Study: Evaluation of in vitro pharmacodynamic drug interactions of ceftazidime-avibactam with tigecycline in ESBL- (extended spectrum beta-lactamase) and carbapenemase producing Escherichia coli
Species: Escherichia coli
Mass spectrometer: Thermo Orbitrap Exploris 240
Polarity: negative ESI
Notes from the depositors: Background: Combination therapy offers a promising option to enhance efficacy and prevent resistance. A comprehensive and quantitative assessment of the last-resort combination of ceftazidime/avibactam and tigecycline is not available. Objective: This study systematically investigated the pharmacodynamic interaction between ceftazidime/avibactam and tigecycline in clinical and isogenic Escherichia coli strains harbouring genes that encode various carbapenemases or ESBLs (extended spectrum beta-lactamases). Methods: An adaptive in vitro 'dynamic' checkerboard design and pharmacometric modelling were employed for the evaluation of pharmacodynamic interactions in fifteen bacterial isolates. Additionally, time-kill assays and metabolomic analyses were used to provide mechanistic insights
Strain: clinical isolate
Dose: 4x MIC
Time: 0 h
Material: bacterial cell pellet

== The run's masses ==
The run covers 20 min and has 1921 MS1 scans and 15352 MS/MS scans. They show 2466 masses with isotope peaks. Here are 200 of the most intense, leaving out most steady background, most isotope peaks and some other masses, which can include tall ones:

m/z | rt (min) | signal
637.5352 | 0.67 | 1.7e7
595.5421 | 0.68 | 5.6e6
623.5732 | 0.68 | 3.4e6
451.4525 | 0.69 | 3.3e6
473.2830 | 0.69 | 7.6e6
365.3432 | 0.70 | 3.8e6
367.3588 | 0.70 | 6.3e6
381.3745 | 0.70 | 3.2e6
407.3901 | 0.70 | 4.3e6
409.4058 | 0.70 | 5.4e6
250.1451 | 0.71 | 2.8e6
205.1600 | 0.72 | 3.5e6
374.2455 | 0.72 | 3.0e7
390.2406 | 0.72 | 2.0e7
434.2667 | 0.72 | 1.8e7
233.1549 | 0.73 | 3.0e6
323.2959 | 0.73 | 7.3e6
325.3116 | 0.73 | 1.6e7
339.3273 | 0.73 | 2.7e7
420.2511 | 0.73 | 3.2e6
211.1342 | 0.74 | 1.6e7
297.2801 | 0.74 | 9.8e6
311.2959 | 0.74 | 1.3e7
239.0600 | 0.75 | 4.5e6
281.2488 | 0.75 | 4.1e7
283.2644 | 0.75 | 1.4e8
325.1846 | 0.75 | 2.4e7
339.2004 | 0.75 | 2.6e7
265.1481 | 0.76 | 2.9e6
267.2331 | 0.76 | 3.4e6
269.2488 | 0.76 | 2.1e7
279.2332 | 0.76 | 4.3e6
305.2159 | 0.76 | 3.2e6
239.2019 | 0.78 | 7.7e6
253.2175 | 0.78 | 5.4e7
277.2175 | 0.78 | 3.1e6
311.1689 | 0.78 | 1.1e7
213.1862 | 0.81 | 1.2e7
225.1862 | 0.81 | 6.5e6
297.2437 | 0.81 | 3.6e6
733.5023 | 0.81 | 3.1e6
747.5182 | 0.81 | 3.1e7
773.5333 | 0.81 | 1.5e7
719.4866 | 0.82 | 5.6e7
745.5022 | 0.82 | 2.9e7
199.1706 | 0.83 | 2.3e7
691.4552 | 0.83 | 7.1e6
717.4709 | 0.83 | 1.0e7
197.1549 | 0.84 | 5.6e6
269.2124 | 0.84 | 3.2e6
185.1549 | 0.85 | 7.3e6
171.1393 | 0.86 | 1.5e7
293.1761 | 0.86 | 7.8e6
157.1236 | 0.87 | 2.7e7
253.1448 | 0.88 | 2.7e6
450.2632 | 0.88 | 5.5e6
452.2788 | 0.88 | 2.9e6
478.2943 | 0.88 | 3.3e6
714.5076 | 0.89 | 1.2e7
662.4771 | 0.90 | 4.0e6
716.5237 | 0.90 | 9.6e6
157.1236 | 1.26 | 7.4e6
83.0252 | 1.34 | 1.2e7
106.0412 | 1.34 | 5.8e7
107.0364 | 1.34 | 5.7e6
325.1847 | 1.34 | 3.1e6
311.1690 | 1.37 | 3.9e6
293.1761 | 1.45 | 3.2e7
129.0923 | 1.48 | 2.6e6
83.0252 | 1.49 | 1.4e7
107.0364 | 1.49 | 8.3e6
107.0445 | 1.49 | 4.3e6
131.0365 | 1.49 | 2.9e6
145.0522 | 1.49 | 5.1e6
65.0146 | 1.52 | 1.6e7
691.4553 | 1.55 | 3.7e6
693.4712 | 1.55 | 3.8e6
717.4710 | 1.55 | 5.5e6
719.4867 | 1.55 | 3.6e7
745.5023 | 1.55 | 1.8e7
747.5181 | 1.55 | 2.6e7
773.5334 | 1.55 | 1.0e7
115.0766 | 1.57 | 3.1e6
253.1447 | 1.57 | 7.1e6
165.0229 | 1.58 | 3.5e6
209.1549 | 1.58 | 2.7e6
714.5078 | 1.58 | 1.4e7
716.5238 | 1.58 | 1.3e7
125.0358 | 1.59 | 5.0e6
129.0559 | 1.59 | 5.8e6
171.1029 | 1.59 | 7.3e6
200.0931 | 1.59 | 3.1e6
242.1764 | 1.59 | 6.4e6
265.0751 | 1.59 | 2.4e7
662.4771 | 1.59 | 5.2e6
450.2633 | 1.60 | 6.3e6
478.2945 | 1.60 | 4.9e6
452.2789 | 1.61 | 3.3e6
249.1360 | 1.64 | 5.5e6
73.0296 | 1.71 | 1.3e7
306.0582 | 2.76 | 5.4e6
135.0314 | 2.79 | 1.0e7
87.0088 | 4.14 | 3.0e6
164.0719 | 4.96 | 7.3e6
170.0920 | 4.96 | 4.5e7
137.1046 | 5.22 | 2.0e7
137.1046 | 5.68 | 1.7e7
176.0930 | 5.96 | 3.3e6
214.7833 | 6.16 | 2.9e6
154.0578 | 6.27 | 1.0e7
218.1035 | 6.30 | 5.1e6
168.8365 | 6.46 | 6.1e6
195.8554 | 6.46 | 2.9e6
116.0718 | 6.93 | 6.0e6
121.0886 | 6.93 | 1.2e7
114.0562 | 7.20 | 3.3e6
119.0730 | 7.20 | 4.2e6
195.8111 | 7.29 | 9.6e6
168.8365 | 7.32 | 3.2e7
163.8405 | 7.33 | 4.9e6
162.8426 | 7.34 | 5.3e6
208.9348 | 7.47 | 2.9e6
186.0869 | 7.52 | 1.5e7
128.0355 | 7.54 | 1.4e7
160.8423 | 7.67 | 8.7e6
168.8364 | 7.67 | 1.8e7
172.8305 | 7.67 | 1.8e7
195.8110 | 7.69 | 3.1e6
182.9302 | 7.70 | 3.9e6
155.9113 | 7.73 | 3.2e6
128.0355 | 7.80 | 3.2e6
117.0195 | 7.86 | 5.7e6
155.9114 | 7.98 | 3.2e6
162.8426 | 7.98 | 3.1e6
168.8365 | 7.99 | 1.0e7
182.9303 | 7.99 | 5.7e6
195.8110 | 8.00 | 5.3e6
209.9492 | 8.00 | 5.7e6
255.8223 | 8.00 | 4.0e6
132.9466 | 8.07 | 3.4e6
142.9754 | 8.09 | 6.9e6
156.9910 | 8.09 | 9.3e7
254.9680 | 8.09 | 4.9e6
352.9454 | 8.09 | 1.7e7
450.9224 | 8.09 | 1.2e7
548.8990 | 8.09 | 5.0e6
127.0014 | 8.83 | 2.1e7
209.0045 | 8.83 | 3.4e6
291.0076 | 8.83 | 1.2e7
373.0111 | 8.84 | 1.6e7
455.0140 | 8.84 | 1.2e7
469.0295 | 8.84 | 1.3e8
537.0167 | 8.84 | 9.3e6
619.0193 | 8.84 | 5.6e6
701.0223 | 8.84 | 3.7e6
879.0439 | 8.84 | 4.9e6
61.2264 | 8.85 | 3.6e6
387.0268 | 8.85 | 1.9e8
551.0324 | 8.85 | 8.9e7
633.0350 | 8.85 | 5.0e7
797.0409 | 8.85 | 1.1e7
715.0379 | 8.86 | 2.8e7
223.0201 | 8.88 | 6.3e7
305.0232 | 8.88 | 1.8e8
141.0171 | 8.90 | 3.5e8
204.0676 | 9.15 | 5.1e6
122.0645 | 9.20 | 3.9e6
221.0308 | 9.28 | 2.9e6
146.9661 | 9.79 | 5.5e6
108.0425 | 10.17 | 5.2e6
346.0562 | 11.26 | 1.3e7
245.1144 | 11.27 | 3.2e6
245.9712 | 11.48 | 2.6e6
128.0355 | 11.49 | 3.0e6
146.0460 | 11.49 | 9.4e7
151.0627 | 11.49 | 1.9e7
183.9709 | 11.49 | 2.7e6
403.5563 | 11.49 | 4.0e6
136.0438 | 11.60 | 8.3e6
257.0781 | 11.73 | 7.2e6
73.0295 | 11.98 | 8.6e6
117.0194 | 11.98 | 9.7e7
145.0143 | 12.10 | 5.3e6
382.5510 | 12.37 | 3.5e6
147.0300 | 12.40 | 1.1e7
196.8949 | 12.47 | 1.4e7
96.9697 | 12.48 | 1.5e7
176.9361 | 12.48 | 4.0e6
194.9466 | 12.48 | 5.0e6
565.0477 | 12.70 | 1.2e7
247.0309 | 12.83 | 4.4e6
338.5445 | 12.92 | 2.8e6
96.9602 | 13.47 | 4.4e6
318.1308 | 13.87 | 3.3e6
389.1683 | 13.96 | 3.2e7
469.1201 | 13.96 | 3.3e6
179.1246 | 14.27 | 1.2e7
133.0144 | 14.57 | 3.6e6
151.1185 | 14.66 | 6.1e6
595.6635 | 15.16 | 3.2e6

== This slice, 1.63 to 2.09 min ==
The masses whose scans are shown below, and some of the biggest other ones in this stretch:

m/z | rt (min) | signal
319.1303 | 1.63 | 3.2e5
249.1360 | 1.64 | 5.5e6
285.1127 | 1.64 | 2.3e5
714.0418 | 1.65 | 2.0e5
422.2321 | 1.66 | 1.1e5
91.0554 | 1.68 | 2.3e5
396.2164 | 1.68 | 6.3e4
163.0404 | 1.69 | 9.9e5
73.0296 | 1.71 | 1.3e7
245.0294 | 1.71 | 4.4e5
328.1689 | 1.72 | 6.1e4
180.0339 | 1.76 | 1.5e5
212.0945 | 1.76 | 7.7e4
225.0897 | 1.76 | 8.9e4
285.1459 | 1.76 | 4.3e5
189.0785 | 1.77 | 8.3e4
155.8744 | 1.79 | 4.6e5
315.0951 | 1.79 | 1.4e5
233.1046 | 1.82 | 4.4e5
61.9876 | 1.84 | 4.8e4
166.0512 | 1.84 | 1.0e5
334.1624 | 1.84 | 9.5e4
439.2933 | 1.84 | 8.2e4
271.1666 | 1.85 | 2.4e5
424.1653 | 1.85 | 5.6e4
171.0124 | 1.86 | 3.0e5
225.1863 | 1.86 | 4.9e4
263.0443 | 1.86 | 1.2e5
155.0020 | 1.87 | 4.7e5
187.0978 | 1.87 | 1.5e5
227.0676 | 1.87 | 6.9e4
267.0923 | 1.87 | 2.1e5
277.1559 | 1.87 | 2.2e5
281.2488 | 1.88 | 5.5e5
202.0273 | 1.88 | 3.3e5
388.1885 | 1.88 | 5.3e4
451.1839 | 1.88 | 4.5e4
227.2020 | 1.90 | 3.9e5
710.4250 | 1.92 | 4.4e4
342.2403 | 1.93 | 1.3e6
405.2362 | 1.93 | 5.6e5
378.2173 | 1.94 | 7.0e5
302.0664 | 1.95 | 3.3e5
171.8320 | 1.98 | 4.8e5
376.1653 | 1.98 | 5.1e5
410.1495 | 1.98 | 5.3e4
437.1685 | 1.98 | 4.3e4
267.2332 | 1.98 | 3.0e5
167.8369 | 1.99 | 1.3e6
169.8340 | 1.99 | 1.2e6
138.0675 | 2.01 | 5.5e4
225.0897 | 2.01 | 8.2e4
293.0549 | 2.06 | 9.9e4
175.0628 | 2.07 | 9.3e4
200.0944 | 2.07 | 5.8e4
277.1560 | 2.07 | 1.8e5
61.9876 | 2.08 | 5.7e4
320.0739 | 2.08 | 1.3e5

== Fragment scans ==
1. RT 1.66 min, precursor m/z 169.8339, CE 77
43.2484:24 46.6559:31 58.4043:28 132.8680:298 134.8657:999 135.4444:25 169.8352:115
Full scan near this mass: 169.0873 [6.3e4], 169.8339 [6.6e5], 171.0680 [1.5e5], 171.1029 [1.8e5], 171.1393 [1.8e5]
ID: Likely inorganic or metal-containing ion. This scan alone may not settle the call.

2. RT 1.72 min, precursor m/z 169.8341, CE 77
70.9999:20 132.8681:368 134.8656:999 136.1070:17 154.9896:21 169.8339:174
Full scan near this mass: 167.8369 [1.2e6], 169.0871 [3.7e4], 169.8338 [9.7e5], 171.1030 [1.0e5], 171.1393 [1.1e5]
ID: Likely inorganic or metal-containing ion.

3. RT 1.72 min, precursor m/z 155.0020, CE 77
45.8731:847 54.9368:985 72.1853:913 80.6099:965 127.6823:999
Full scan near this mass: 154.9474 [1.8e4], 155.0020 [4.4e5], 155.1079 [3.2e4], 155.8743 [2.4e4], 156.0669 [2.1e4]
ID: Ion formula probably C3H7O5S-. This scan alone may not settle the call. Much of the strong signal is not assigned to this ion.

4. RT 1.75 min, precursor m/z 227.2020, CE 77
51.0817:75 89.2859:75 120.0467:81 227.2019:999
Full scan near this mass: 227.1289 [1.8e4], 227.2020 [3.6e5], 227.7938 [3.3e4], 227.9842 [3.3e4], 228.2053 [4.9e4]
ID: Composition C14H27O2-; not identified further. This scan alone may not settle the call.

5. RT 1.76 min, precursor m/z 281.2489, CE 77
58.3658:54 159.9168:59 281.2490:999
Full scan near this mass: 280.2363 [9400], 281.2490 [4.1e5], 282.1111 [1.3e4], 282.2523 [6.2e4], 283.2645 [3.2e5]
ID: Composition C18H33O2-; not identified further. This scan alone may not settle the call.

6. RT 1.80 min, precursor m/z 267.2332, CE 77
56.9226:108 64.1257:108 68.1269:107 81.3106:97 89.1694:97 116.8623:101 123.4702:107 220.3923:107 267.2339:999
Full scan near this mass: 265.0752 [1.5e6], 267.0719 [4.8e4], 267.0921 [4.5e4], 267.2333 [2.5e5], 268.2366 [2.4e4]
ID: Ion formula probably C17H31O2-. This scan alone may not settle the call.

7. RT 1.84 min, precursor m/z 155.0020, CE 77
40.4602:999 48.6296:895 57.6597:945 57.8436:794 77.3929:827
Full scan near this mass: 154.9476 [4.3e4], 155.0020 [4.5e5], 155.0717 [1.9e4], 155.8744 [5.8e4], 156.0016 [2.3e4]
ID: Ion formula probably C3H7O5S-. This scan alone may not settle the call. Much of the strong signal is not assigned to this ion.

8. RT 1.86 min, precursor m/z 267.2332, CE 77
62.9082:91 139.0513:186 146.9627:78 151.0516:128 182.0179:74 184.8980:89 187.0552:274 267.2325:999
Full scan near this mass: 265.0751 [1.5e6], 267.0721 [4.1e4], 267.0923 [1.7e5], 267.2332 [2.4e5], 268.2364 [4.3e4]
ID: Ion formula probably C17H31O2-. This scan alone may not settle the call.

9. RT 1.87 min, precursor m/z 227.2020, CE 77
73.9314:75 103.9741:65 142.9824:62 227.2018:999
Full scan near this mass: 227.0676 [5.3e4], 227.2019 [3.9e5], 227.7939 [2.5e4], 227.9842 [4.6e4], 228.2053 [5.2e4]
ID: Composition C14H27O2-; not identified further. May be an in-source fragment.

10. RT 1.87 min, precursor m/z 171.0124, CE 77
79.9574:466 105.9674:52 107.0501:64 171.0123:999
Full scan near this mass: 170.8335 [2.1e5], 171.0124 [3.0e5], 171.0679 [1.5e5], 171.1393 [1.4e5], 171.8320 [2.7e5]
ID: Tentatively p-Toluenesulfonic acid, Cc1ccc(S(=O)(=O)O)cc1 or a related isomer (C7H8O3S, [M-H]-). The spectrum may be mixed.
Candidates for C7H8O3S [M-H]-, with the chance of each:
  p-Toluenesulfonic acid, Cc1ccc(S(=O)(=O)O)cc1 (48%)
  2-Methylbenzenesulfonic acid, Cc1ccccc1S(=O)(=O)O (9%)
  Phenylmethanesulfonic acid, O=S(=O)(O)Cc1ccccc1 (5%)
  other (38%)
Peak formulas, by exact mass:
  107.0501 = C7H7O-
  171.0123 = precursor

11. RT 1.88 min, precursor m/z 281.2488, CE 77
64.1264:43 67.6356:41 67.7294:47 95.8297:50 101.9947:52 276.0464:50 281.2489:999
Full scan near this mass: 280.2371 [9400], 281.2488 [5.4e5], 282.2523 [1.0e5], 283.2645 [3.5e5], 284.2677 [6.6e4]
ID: Composition C18H33O2-; not identified further. This scan alone may not settle the call.

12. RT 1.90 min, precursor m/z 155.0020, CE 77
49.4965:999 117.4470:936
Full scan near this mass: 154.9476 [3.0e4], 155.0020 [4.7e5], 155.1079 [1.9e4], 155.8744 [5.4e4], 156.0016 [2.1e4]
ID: Ion formula probably C3H7O5S-. This scan alone may not settle the call. Much of the strong signal is not assigned to this ion.

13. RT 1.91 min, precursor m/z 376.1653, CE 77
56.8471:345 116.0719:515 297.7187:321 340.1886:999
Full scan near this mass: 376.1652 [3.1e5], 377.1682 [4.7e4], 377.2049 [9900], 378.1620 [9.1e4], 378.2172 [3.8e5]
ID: Likely formula C16H27N3O5 ([M+Cl]-, ion C16H27ClN3O5-). Another ion of the same compound would help confirm this.
Peak formulas, by exact mass:
  116.0719 = C5H10NO2-
  340.1886 = C16H26N3O5-

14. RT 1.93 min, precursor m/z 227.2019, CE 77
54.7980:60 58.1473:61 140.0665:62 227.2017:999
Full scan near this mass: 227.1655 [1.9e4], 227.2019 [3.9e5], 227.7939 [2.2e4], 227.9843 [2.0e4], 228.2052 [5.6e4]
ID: Ion formula probably C14H27O2-. This scan alone may not settle the call.

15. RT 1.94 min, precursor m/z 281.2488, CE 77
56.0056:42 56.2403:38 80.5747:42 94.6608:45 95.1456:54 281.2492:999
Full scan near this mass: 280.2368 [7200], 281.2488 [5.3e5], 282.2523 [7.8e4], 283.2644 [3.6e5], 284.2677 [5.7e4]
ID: Ion formula probably C18H33O2-. This scan alone may not settle the call.

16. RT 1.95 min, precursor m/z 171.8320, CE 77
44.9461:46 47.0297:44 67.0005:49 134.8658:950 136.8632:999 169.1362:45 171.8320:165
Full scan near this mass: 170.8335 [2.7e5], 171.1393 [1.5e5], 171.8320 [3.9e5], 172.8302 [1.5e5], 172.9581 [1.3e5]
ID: Likely inorganic or metal-containing ion. This scan alone may not settle the call.

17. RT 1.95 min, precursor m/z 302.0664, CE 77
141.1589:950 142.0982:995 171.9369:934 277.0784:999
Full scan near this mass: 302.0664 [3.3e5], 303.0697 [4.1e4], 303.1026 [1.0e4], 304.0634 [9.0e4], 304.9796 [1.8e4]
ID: Ion formula probably C10H13ClN5O4-. Much of the strong signal is not assigned to this ion.

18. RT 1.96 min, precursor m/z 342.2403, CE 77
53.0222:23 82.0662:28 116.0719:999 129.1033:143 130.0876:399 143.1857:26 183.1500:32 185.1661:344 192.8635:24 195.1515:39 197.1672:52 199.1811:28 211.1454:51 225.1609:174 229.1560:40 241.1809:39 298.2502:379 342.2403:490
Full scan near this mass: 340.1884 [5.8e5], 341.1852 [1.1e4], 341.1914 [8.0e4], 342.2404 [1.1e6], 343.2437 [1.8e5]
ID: Composition C17H32N3O4-; not identified further.
Peak formulas, by exact mass:
  116.0719 = C5H10NO2-
  129.1033 = C6H13N2O-
  130.0876 = C6H12NO2-
  185.1661 = C10H21N2O-
  211.1454 = C11H19N2O2-
  225.1609 = C12H21N2O2-
  229.1560 = C11H21N2O3-
  298.2502 = C16H32N3O2-
  342.2403 = precursor

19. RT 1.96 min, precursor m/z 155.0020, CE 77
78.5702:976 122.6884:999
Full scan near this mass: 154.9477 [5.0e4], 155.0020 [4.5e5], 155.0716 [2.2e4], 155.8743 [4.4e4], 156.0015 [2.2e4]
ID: Ion formula probably C3H7O5S-. This scan alone may not settle the call.

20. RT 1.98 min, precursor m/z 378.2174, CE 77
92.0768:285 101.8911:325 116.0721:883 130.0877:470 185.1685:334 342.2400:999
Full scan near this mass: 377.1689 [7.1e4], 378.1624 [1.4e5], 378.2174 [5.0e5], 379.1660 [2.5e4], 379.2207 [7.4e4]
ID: Comes out with scan 18, and together they fit one molecule, C17H33N3O4, as [M-H]- there and [M+Cl]- here. That would make the ion C17H33ClN3O4-.
Peak formulas, by exact mass:
  116.0721 = C5H10NO2-
  130.0877 = C6H12NO2-
  342.2400 = C17H32N3O4-

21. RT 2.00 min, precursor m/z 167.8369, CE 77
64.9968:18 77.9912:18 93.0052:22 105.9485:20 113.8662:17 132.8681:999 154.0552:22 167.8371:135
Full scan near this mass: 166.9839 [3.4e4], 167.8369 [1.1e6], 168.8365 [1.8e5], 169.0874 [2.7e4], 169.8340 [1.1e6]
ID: Likely inorganic or metal-containing ion.

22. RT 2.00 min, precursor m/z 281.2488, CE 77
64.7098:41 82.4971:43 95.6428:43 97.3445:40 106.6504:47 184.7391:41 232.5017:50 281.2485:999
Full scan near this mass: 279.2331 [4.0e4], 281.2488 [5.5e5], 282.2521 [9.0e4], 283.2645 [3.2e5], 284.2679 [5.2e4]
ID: Composition C18H33O2-; not identified further. This scan alone may not settle the call.

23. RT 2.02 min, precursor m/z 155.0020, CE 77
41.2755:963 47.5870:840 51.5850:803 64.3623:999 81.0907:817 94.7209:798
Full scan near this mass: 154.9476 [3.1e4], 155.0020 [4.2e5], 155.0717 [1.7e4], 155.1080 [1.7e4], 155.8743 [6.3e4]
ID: Ion formula probably C3H7O5S-. This scan alone may not settle the call. Much of the strong signal is not assigned to this ion.

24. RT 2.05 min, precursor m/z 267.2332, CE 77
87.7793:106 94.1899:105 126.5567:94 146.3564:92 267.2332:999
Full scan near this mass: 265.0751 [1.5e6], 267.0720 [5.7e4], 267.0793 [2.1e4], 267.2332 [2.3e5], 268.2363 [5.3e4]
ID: Ion formula probably C17H31O2-. This scan alone may not settle the call.

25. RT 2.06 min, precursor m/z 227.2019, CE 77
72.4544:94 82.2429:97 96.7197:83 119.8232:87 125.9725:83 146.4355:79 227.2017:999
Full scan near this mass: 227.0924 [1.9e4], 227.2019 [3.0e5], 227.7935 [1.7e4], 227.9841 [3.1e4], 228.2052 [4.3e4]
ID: Ion formula probably C14H27O2-. This scan alone may not settle the call.

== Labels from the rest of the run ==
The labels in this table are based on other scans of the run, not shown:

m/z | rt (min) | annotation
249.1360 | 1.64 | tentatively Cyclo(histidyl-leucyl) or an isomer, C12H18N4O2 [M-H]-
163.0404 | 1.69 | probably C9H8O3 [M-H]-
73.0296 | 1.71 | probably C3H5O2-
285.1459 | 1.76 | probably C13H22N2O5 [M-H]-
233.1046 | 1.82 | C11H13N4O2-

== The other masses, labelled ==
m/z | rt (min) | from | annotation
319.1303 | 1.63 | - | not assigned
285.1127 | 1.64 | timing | probably [M+Cl]- of the molecule that gives 249.1360 (tentatively Cyclo(histidyl-leucyl) or an isomer)
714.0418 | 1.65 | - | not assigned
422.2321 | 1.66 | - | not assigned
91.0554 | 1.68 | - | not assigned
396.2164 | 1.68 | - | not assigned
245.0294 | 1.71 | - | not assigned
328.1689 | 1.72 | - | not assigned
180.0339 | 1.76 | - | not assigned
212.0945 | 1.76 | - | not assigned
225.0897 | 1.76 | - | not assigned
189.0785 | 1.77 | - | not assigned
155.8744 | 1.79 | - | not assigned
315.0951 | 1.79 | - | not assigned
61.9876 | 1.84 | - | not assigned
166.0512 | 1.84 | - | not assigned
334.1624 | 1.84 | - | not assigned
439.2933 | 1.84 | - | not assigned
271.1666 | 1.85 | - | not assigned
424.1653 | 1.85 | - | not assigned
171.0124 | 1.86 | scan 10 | tentatively p-Toluenesulfonic acid or an isomer, C7H8O3S [M-H]- (the spectrum may be mixed), usually a lab contaminant
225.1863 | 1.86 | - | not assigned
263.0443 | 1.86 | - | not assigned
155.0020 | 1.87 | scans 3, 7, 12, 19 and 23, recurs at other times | tentatively C3H7O5S- (the spectrum may be mixed) (perhaps background, or a peak's tail)
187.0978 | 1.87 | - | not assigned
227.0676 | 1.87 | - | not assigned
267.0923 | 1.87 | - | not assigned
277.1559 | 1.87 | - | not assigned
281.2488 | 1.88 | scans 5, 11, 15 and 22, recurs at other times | probably C18H33O2- (perhaps background, or a peak's tail)
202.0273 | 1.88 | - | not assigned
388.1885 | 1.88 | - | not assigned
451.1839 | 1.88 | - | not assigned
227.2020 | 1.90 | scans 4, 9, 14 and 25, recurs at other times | probably C14H27O2- (perhaps background, or a peak's tail)
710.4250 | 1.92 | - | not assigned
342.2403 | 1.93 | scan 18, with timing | probably [M-H]- of the molecule that gives 378.2173 (C17H33N3O4)
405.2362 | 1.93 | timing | probably [M+NO3]- of the molecule that gives 378.2173 (C17H33N3O4)
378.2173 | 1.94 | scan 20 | probably C17H33N3O4 [M+Cl]-
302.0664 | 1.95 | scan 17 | tentatively C10H13ClN5O4- (the spectrum may be mixed)
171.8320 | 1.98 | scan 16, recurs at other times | probably an inorganic or metal-containing ion (perhaps background, or a peak's tail)
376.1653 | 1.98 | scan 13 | probably C16H27N3O5 [M+Cl]-
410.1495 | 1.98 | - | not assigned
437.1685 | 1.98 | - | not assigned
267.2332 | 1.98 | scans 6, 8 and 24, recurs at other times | tentatively C17H31O2- (perhaps background, or a peak's tail)
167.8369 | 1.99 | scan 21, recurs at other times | probably an inorganic or metal-containing ion (perhaps background, or a peak's tail)
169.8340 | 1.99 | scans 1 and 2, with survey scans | probably an isotope peak of 167.8369
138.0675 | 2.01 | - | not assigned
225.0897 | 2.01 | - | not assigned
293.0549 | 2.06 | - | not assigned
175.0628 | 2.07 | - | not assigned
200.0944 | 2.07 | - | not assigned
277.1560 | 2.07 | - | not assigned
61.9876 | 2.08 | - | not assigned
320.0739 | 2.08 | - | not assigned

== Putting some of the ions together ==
- At 1.64 min, 2 masses probably come from one molecule, tentatively Cyclo(histidyl-leucyl) or an isomer (C12H18N4O2): 249.1360 [M-H]- and 285.1127 [M+Cl]-.
- At 1.94 min, 3 masses probably come from one molecule, C17H33N3O4: 378.2173 [M+Cl]-, 342.2403 [M-H]- and 405.2362 [M+NO3]-.